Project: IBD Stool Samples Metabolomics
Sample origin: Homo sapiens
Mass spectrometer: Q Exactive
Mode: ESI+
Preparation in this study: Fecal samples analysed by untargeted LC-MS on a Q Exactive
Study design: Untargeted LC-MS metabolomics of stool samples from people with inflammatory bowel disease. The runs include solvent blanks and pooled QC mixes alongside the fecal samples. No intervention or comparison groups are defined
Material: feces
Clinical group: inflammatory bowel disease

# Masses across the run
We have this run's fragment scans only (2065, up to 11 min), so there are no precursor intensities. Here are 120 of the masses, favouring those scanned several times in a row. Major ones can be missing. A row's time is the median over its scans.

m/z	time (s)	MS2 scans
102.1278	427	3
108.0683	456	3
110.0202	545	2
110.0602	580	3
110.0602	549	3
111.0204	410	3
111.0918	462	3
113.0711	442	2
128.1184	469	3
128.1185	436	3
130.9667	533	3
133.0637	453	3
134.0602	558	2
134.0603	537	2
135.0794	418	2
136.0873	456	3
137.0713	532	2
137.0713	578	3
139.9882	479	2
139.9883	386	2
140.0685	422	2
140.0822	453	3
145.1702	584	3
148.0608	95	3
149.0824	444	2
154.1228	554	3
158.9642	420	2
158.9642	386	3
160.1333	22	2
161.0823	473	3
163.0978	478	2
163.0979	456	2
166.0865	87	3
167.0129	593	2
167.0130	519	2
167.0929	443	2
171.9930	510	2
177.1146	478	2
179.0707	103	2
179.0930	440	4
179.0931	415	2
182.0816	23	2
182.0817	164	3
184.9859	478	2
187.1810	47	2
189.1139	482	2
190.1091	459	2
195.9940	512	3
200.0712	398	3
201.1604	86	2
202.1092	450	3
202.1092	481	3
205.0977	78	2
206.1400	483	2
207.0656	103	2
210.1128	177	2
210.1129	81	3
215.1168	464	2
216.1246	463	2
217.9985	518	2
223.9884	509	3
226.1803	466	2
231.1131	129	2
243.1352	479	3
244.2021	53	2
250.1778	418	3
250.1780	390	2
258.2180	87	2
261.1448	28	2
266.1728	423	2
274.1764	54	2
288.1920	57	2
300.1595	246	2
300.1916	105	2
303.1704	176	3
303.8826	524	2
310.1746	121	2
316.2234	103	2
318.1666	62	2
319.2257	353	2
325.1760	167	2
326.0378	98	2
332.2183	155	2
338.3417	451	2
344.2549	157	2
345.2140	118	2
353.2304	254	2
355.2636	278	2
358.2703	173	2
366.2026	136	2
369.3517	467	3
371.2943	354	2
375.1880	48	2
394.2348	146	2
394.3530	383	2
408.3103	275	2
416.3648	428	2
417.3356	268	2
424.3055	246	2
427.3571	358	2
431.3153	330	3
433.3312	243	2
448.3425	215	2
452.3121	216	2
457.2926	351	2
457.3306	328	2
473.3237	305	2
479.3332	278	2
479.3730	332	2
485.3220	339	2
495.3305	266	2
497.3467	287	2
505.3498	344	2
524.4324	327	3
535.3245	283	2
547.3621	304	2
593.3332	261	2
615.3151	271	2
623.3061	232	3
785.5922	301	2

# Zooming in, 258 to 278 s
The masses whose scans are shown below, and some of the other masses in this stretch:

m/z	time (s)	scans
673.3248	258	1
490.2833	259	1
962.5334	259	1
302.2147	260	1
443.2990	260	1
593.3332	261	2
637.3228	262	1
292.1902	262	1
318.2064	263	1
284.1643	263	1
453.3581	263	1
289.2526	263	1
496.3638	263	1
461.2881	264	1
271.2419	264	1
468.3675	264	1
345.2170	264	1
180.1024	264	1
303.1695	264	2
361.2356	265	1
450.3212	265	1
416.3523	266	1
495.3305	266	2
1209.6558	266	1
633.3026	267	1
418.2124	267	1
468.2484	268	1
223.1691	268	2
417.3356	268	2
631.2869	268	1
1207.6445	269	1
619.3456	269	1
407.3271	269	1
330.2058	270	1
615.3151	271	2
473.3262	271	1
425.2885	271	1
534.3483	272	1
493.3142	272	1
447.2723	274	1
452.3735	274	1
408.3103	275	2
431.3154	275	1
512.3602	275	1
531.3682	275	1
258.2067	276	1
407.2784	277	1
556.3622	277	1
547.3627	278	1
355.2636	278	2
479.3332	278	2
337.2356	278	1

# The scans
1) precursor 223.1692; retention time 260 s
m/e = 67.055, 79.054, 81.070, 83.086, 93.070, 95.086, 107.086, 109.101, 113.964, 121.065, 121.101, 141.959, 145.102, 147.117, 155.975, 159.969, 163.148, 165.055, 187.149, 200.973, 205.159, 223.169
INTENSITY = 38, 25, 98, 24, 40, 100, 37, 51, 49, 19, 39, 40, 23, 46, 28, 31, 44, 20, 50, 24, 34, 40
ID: C14H23O2+; most likely C14H22O2 as [M+H]+. No structure assigned.
Annotated peaks: 223.169 precursor; 205.159 C14H21O+ (loss of H2O); 187.149 C14H19+ (loss of 2 H2O); 163.148 C12H19+ (loss of C2H4O2); 147.117 C11H15+ (loss of C3H8O2); 145.102 C11H13+; 121.101 C9H13+ (loss of C5H10O2); 121.065 C8H9O+ (loss of C6H14O); 109.101 C8H13+ (loss of C6H10O2); 107.086 C8H11+ (loss of C6H12O2); 95.086 C7H11+ (loss of C7H12O2); 93.070 C7H9+ (loss of C7H14O2); 83.086 C6H11+ (loss of C8H12O2); 81.070 C6H9+ (loss of C8H14O2); 79.054 C6H7+ (loss of C8H16O2); 67.055 C5H7+ (loss of C9H16O2)

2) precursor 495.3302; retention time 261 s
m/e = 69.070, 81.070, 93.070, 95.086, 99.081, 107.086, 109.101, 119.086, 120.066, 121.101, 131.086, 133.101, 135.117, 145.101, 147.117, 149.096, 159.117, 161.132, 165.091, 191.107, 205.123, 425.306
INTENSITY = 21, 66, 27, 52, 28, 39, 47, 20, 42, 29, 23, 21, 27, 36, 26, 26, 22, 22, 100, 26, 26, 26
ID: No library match. No formula scored well. Low-mass fragments fit 161.132 C12H17+, 159.117 C12H15+, 149.096 C10H13O+, 147.117 C11H15+, 145.101 C11H13+, 135.117 C10H15+, 133.101 C10H13+, 131.086 C10H11+, 121.101 C9H13+, 120.066 C4H10NO3+, 119.086 C9H11+, 109.101 C8H13+, 107.086 C8H11+, 99.081 C6H11O+, 95.086 C7H11+, 93.070 C7H9+, 81.070 C6H9+, 69.070 C5H9+.

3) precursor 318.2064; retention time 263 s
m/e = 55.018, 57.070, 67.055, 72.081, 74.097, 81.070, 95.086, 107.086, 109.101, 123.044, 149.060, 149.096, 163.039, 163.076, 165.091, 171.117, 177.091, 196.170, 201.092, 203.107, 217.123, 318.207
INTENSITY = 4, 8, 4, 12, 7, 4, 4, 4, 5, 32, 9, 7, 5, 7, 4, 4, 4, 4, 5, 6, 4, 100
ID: The ion is C19H28NO3+. Likely class: Phenols.
Annotated peaks: 318.207 precursor; 217.123 C14H17O2+ (loss of C5H11NO); 203.107 C13H15O2+ (loss of C6H13NO); 201.092 C13H13O2+ (loss of C6H15NO); 196.170 C12H22NO+ (loss of C7H6O2); 177.091 C11H13O2+ (loss of C8H15NO); 171.117 C13H15+ (loss of C6H13NO3); 165.091 C10H13O2+ (loss of C9H15NO); 163.076 C10H11O2+ (loss of C9H17NO); 163.039 C9H7O3+ (loss of C10H21N); 149.096 C10H13O+ (loss of C9H15NO2); 149.060 C9H9O2+ (loss of C10H19NO); 123.044 C7H7O2+ (loss of C12H21NO); 109.101 C8H13+; 107.086 C8H11+; 95.086 C7H11+; 81.070 C6H9+; 74.097 C4H12N+; 72.081 C4H10N+; 67.055 C5H7+; 57.070 C4H9+; 55.018 C3H3O+

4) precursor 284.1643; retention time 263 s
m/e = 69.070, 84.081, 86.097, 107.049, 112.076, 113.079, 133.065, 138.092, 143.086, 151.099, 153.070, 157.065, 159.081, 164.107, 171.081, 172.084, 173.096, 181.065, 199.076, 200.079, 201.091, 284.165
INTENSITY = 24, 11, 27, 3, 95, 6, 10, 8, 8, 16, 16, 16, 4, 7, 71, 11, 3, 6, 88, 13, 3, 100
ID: C18H22NO2+; most likely C18H21NO2 as [M+H]+. No structure assigned.
Candidates for C18H21NO2 [M+H]+, with the chance of each: O=C(C=CC=CC=Cc1ccc(O)cc1)N1CCCCC1 (in silico): 0.14; not listed: 0.86
Annotated peaks: 284.165 precursor; 199.076 C13H11O2+ (loss of C5H11N); 181.065 C13H9O+ (loss of C5H13NO); 171.081 C12H11O+ (loss of C6H11NO); 164.107 C10H14NO+ (loss of C8H8O); 159.081 C11H11O+ (loss of C7H11NO); 157.065 C11H9O+ (loss of C7H13NO); 153.070 C12H9+ (loss of C6H13NO2); 151.099 C9H13NO+•; 143.086 C11H11+ (loss of C7H11NO2); 138.092 C8H12NO+ (loss of C10H10O); 133.065 C9H9O+ (loss of C9H13NO); 112.076 C6H10NO+ (loss of C12H12O); 86.097 C5H12N+ (loss of C13H10O2); 84.081 C5H10N+; 69.070 C5H9+

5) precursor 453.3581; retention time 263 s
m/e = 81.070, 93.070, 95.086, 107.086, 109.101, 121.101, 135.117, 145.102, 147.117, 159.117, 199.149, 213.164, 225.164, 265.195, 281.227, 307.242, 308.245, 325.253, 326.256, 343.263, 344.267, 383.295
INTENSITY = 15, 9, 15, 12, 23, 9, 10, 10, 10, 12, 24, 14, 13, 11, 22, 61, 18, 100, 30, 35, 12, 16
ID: The ion is C27H49O5+. Some main peaks are unassigned, so the spectrum may be mixed.

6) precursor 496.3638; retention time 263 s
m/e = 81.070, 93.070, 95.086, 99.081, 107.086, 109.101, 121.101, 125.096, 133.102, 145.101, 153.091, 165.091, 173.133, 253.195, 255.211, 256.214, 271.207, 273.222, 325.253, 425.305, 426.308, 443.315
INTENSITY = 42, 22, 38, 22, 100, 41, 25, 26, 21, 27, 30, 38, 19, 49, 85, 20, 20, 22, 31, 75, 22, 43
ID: C28H50NO6+; most likely C28H46O6 as [M+NH4]+. No structure assigned. Likely class: Steroids and steroid derivatives.
Annotated peaks: 443.315 C28H43O4+ (loss of 2 H2O + NH3); 425.305 C28H41O3+; 273.222 C19H29O+; 271.207 C19H27O+; 255.211 C19H27+; 253.195 C19H25+; 173.133 C13H17+; 165.091 C10H13O2+; 153.091 C9H13O2+; 145.101 C11H13+; 133.102 C10H13+; 125.096 C8H13O+; 121.101 C9H13+; 109.101 C8H13+; 107.086 C8H11+; 99.081 C6H11O+; 95.086 C7H11+; 93.070 C7H9+; 81.070 C6H9+

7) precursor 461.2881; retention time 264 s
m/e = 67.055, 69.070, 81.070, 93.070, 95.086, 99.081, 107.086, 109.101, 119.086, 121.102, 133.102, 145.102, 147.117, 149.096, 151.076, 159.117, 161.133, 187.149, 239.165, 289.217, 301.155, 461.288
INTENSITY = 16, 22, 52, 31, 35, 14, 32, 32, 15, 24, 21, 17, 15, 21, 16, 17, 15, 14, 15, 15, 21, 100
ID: Tentative composition C27H41O6+. This scan alone may not settle the call.
Annotated peaks: 461.288 precursor; 289.217 C19H29O2+ (loss of C8H12O4); 239.165 C14H23O3+; 187.149 C14H19+; 161.133 C12H17+; 159.117 C12H15+; 151.076 C9H11O2+; 149.096 C10H13O+; 147.117 C11H15+; 145.102 C11H13+; 133.102 C10H13+; 121.102 C9H13+; 119.086 C9H11+; 109.101 C8H13+; 107.086 C8H11+; 99.081 C6H11O+; 95.086 C7H11+; 93.070 C7H9+; 81.070 C6H9+; 69.070 C5H9+; 67.055 C5H7+

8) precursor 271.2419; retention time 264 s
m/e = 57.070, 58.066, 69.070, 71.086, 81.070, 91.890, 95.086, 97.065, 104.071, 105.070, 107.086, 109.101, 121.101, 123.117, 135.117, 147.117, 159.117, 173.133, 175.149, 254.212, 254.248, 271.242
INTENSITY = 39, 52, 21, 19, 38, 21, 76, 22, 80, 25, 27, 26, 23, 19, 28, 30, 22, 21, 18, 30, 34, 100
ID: The ion is C20H31+.
Annotated peaks: 271.242 precursor; 175.149 C13H19+ (loss of C7H12); 173.133 C13H17+ (loss of C7H14); 159.117 C12H15+ (loss of C8H16); 147.117 C11H15+ (loss of C9H16); 135.117 C10H15+ (loss of C10H16); 123.117 C9H15+ (loss of C11H16); 121.101 C9H13+ (loss of C11H18); 109.101 C8H13+ (loss of C12H18); 107.086 C8H11+ (loss of C12H20); 105.070 C8H9+ (loss of C12H22); 95.086 C7H11+ (loss of C13H20); 81.070 C6H9+ (loss of C14H22); 71.086 C5H11+; 69.070 C5H9+; 57.070 C4H9+

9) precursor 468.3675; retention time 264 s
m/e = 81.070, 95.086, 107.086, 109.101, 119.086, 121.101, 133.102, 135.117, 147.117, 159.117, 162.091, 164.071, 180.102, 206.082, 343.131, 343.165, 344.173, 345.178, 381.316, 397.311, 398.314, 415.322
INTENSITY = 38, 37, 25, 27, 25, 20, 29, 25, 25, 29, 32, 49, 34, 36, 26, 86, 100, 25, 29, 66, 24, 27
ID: Tentative composition C27H50NO5+. Likely class: Steroids and steroid derivatives.
Annotated peaks: 415.322 C27H43O3+ (loss of 2 H2O + NH3); 397.311 C27H41O2+; 206.082 C11H12NO3+; 180.102 C10H14NO2+; 164.071 C9H10NO2+; 162.091 C10H12NO+; 159.117 C12H15+; 147.117 C11H15+; 135.117 C10H15+; 133.102 C10H13+; 121.101 C9H13+; 119.086 C9H11+; 109.101 C8H13+; 107.086 C8H11+; 95.086 C7H11+; 81.070 C6H9+

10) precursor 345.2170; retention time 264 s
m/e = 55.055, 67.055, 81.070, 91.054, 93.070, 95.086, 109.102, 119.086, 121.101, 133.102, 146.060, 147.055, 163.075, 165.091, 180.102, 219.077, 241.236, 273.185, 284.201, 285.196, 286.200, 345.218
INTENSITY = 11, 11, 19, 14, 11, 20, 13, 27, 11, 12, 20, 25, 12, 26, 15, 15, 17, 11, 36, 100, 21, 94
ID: C20H29N2O3+; most likely C20H28N2O3 as [M+H]+. No structure assigned. This scan alone may not settle the call.
Annotated peaks: 345.218 precursor; 285.196 C18H25N2O+ (loss of C2H4O2); 284.201 C19H26NO+ (loss of CH3NO2); 273.185 C18H25O2+ (loss of C2H4N2O); 219.077 C11H11N2O3+ (loss of C9H18); 180.102 C10H14NO2+ (loss of C10H15NO); 165.091 C10H13O2+ (loss of C10H16N2O); 163.075 C10H11O2+ (loss of C10H18N2O); 147.055 C8H7N2O+ (loss of C12H22O2); 146.060 C9H8NO+ (loss of C11H21NO2); 133.102 C10H13+; 121.101 C9H13+; 119.086 C9H11+; 109.102 C8H13+; 95.086 C7H11+; 93.070 C7H9+; 91.054 C7H7+; 81.070 C6H9+; 67.055 C5H7+; 55.055 C4H7+

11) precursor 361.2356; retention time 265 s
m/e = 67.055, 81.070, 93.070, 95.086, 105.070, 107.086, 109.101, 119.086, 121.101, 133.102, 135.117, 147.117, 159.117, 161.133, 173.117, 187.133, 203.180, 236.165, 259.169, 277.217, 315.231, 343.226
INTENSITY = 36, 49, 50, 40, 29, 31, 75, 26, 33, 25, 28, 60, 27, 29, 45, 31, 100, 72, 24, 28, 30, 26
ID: The ion is C22H33O4+.
Annotated peaks: 315.231 C21H31O2+ (loss of CH2O2); 277.217 C18H29O2+ (loss of C4H4O2); 259.169 C17H23O2+ (loss of C5H10O2); 203.180 C15H23+ (loss of C7H10O4); 187.133 C10H19O3+ (loss of C12H14O); 173.117 C9H17O3+ (loss of C13H16O); 161.133 C12H17+; 159.117 C12H15+; 147.117 C11H15+; 135.117 C10H15+; 133.102 C10H13+; 121.101 C9H13+; 119.086 C9H11+; 109.101 C8H13+; 107.086 C8H11+; 105.070 C8H9+; 95.086 C7H11+; 93.070 C7H9+; 81.070 C6H9+; 67.055 C5H7+

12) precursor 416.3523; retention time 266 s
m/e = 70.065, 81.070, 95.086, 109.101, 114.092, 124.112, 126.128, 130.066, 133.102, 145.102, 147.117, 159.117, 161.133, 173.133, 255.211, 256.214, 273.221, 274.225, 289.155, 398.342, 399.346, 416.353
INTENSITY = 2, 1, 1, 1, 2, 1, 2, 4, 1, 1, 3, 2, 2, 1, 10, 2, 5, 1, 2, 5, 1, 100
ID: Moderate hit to Tomatidine, CC1CCC2(NC1)OC1CC3C4CCC5CC(O)CCC5(C)C4CCC3(C)C1C2C; C27H45NO2 as [M+H]+. The formula is firmer than the structure. (Lipids and lipid-like molecules / Steroids and steroid derivatives).
Annotated peaks: 416.353 precursor; 398.342 C27H44NO+ (loss of H2O); 273.221 C19H29O+ (loss of C8H17NO); 255.211 C19H27+ (loss of C8H19NO2); 161.133 C12H17+; 159.117 C12H15+; 147.117 C11H15+; 145.102 C11H13+; 126.128 C8H16N+; 124.112 C8H14N+; 114.092 C6H12NO+; 70.065 C4H8N+

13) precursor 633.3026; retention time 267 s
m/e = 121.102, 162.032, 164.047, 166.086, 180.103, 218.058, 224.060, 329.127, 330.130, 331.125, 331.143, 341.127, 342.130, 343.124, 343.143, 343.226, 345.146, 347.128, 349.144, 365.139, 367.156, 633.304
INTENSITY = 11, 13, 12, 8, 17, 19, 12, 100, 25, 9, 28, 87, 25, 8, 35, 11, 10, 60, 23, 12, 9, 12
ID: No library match. Ranked ion formulas (unconfirmed): C27H50N2NaO11S+ 0.15. Low-mass fragments fit 121.102 C9H13+.

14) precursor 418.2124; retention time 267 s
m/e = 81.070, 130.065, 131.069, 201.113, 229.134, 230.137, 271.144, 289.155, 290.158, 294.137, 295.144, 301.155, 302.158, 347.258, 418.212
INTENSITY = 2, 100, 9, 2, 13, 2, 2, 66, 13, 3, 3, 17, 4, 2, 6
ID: C25H28N3O3+; most likely C25H27N3O3 as [M+H]+. No structure assigned.
Annotated peaks: 418.212 precursor; 301.155 C17H21N2O3+ (loss of C8H7N); 289.155 C16H21N2O3+ (loss of C9H7N); 229.134 C14H17N2O+ (loss of C11H11NO2); 130.065 C9H8N+

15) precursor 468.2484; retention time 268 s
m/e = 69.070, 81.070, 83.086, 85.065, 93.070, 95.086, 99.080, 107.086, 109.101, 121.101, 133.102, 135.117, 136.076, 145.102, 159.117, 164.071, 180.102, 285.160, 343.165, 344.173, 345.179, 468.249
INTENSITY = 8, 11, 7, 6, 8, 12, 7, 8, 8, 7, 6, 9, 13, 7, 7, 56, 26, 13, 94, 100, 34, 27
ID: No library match. No formula scored well. Low-mass fragments fit 159.117 C12H15+, 145.102 C11H13+, 136.076 C8H10NO+, 135.117 C10H15+, 133.102 C10H13+, 121.101 C9H13+, 109.101 C8H13+, 107.086 C8H11+, 99.080 C6H11O+, 95.086 C7H11+, 93.070 C7H9+, 85.065 C5H9O+, 83.086 C6H11+, 81.070 C6H9+, 69.070 C5H9+.

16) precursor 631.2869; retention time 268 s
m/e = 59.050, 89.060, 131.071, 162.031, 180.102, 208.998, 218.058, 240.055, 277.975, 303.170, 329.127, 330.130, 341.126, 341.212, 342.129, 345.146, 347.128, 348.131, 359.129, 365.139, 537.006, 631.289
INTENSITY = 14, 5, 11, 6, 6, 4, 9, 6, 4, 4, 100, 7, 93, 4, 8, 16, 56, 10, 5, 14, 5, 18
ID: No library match. No formula scored well. Low-mass fragments fit 131.071 C6H11O3+, 59.050 C3H7O+.

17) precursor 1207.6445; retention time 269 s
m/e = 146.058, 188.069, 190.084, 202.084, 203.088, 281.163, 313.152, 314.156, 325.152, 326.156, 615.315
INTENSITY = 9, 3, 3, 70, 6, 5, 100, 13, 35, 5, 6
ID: Tentative composition C66H88N8NaO12+.
Annotated peaks: 281.163 C16H22N2NaO+; 146.058 C7H9NNaO+

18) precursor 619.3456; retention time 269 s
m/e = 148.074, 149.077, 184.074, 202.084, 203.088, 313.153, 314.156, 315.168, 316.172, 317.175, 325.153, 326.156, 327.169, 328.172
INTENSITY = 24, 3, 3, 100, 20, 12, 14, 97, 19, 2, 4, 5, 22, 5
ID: [M+Na]+ of C33H48N4O6, probably Stercobilinogen, CCC1C(=O)NC(Cc2[nH]c(Cc3[nH]c(CC4NC(=O)C(C)C4CC)c(C)c3CCC(=O)O)c(CCC(=O)O)c2C)C1C.
Candidates for C33H48N4O6 [M+Na]+, with the chance of each: Stercobilinogen, CCC1C(=O)NC(Cc2[nH]c(Cc3[nH]c(CC4NC(=O)C(C)C4CC)c(C)c3CCC(=O)O)c(CCC(=O)O)c2C)C1C: 0.76; not listed: 0.24
Annotated peaks: 327.169 C17H24N2NaO3+; 326.156 C23H20NO+; 325.153 C17H22N2NaO3+; 315.168 C16H24N2NaO3+; 313.153 C16H22N2NaO3+; 202.084 C10H13NNaO2+; 148.074 C7H11NNaO+

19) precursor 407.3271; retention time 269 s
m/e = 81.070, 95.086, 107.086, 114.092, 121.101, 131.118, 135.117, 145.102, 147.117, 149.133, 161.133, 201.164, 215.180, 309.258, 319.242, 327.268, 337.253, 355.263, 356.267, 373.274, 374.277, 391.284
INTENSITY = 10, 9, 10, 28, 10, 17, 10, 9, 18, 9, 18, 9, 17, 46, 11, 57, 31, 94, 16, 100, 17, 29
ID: Tentative composition C24H43N2O3+. This scan alone may not settle the call. Some main peaks are unassigned, so the spectrum may be mixed.

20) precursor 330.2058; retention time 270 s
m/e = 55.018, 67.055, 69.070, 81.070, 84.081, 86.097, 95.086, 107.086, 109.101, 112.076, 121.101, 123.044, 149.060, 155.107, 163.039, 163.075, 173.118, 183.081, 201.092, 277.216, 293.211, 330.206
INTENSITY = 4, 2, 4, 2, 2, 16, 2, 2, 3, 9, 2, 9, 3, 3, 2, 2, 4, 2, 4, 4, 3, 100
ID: C20H28NO3+; most likely C20H27NO3 as [M+H]+. No structure assigned.
Candidates for C20H27NO3 [M+H]+, with the chance of each: O=C(C=CCCCCC=Cc1ccc(O)c(O)c1)N1CCCCC1 (in silico): 0.22; not listed: 0.78
Annotated peaks: 330.206 precursor; 201.092 C13H13O2+ (loss of C7H15NO); 183.081 C13H11O+ (loss of C7H17NO2); 173.118 C9H17O3+ (loss of C11H11N); 163.075 C10H11O2+ (loss of C10H17NO); 163.039 C9H7O3+ (loss of C11H21N); 155.107 C9H15O2+ (loss of C11H13NO); 149.060 C9H9O2+ (loss of C11H19NO); 123.044 C7H7O2+; 121.101 C9H13+; 112.076 C6H10NO+; 109.101 C8H13+; 107.086 C8H11+; 95.086 C7H11+; 86.097 C5H12N+; 84.081 C5H10N+; 81.070 C6H9+; 69.070 C5H9+; 67.055 C5H7+; 55.018 C3H3O+

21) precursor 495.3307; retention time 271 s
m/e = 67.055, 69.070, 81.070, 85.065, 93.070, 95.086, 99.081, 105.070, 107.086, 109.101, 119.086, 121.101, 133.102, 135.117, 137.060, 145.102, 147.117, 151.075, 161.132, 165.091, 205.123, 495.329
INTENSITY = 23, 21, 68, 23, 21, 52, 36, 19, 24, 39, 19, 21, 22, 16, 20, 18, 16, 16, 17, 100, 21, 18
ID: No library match. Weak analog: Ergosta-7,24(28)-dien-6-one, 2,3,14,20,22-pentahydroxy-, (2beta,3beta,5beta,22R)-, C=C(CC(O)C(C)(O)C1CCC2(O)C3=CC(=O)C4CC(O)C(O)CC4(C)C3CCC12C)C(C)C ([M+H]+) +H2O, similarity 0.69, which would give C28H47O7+. Ranked ion formulas (unconfirmed): C28H47O7+ 0.38. Low-mass fragments fit 161.132 C12H17+, 147.117 C11H15+, 145.102 C11H13+, 137.060 C8H9O2+, 135.117 C10H15+, 133.102 C10H13+, 121.101 C9H13+, 119.086 C9H11+, 109.101 C8H13+, 107.086 C8H11+, 105.070 C8H9+, 99.081 C6H11O+, 95.086 C7H11+, 93.070 C7H9+, 85.065 C5H9O+, 81.070 C6H9+, 69.070 C5H9+, 67.055 C5H7+.

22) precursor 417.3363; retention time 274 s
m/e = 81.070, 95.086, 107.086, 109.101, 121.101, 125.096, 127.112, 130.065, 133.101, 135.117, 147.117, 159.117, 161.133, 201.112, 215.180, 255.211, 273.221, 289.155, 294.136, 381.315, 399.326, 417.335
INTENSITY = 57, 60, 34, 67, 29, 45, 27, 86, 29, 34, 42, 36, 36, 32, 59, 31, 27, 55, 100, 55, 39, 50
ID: The ion is C27H45O3+.
Annotated peaks: 417.335 precursor; 399.326 C27H43O2+ (loss of H2O); 381.315 C27H41O+ (loss of 2 H2O); 273.221 C19H29O+ (loss of C8H16O2); 255.211 C19H27+ (loss of C8H18O3); 215.180 C16H23+; 161.133 C12H17+; 159.117 C12H15+; 147.117 C11H15+; 135.117 C10H15+; 133.101 C10H13+; 127.112 C8H15O+; 125.096 C8H13O+; 121.101 C9H13+; 109.101 C8H13+; 107.086 C8H11+; 95.086 C7H11+; 81.070 C6H9+

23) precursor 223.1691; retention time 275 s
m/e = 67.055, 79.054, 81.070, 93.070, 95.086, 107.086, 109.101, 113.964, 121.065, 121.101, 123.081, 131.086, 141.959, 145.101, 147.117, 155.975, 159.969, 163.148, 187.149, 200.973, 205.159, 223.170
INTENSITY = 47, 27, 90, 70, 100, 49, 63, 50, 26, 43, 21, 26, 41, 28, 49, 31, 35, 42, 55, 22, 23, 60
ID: The ion is C14H23O2+.
Annotated peaks: 223.170 precursor; 205.159 C14H21O+ (loss of H2O); 187.149 C14H19+ (loss of 2 H2O); 163.148 C12H19+ (loss of C2H4O2); 147.117 C11H15+ (loss of C3H8O2); 145.101 C11H13+; 123.081 C8H11O+ (loss of C6H12O); 121.101 C9H13+ (loss of C5H10O2); 121.065 C8H9O+ (loss of C6H14O); 109.101 C8H13+ (loss of C6H10O2); 107.086 C8H11+ (loss of C6H12O2); 95.086 C7H11+ (loss of C7H12O2); 93.070 C7H9+ (loss of C7H14O2); 81.070 C6H9+ (loss of C8H14O2); 79.054 C6H7+ (loss of C8H16O2); 67.055 C5H7+ (loss of C9H16O2)

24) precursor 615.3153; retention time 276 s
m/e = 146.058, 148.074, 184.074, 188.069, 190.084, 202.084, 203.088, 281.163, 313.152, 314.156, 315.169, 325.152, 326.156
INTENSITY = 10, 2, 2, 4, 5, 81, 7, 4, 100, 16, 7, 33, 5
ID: [M+Na]+ of C33H44N4O6, probably Urobilinogen, CCC1=C(C)C(Cc2[nH]c(Cc3[nH]c(CC4NC(=O)C(C)=C4CC)c(C)c3CCC(=O)O)c(CCC(=O)O)c2C)NC1=O. Likely class: Tetrapyrroles and derivatives.
Candidates for C33H44N4O6 [M+Na]+, with the chance of each: Urobilinogen, CCC1=C(C)C(Cc2[nH]c(Cc3[nH]c(CC4NC(=O)C(C)=C4CC)c(C)c3CCC(=O)O)c(CCC(=O)O)c2C)NC1=O: 0.73; CCC1=C(C)C(Cc2[nH]c(Cc3[nH]c(CC4NC(=O)C(CC)=C4C)c(C)c3CCC(=O)O)c(CCC(=O)O)c2C)NC1=O: 0.08; not listed: 0.19
Annotated peaks: 315.169 C16H24N2NaO3+; 313.152 C16H22N2NaO3+; 202.084 C10H13NNaO2+; 190.084 C9H13NNaO2+; 188.069 C9H11NNaO2+; 146.058 C7H9NNaO+

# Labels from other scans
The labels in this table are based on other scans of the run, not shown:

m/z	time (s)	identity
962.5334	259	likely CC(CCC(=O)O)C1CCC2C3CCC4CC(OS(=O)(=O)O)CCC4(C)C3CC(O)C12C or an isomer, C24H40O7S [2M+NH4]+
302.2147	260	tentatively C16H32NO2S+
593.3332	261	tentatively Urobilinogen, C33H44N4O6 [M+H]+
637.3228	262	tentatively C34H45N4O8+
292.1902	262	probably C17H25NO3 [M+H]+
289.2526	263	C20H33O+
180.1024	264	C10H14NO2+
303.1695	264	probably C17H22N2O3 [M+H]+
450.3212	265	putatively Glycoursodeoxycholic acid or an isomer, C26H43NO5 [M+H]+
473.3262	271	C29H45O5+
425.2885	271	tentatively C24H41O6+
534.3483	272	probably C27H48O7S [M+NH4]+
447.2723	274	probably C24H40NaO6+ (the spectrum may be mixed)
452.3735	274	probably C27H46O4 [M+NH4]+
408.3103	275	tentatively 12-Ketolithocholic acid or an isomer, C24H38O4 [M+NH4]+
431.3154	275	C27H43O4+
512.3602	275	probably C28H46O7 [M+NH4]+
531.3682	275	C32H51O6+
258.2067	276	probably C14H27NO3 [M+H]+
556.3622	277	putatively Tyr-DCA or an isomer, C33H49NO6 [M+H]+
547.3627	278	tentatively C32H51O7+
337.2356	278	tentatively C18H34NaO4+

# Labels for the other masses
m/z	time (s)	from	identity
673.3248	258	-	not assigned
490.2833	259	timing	probably [M+NH4]+ of the molecule that gives 962.5334 (C24H40O7S)
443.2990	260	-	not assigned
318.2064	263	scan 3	C19H28NO3+
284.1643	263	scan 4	probably C18H21NO2 [M+H]+
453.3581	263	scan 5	probably C27H49O5+ (the spectrum may be mixed)
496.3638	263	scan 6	probably C28H46O6 [M+NH4]+
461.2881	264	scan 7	tentatively C27H41O6+
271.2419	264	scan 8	C20H31+
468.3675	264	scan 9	tentatively C27H50NO5+
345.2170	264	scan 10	probably C20H28N2O3 [M+H]+
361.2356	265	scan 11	C22H33O4+
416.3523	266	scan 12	tentatively Tomatidine or an isomer, C27H45NO2 [M+H]+
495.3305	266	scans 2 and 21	not assigned
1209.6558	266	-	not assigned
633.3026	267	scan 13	not assigned
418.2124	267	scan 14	probably C25H27N3O3 [M+H]+
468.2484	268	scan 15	not assigned
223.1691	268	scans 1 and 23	probably C14H22O2 [M+H]+
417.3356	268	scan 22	C27H45O3+
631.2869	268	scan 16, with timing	probably [M+K]+ of the molecule that gives 615.3151 (likely Urobilinogen)
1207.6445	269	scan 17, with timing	probably [2M+Na]+ of the molecule that gives 615.3151 (likely Urobilinogen)
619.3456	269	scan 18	likely Stercobilinogen, C33H48N4O6 [M+Na]+
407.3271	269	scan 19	tentatively C24H43N2O3+ (the spectrum may be mixed)
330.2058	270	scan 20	probably C20H27NO3 [M+H]+
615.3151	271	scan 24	likely Urobilinogen, C33H44N4O6 [M+Na]+
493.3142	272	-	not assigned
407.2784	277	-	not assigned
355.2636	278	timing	probably [M+H-2H2O]+ of the molecule that gives 408.3103 (tentatively 12-Ketolithocholic acid or an isomer)
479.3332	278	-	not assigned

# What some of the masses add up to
- At 259 s, 2 masses probably come from one molecule, likely CC(CCC(=O)O)C1CCC2C3CCC4CC(OS(=O)(=O)O)CCC4(C)C3CC(O)C12C or an isomer (C24H40O7S): 962.5334 [2M+NH4]+ and 490.2833 [M+NH4]+.
- At 271 s, 3 masses probably come from one molecule, likely Urobilinogen (C33H44N4O6): 615.3151 [M+Na]+, 631.2869 [M+K]+ and 1207.6445 [2M+Na]+.
- At 275 s, 2 masses probably come from one molecule, tentatively 12-Ketolithocholic acid or an isomer (C24H38O4): 408.3103 [M+NH4]+ and 355.2636 [M+H-2H2O]+.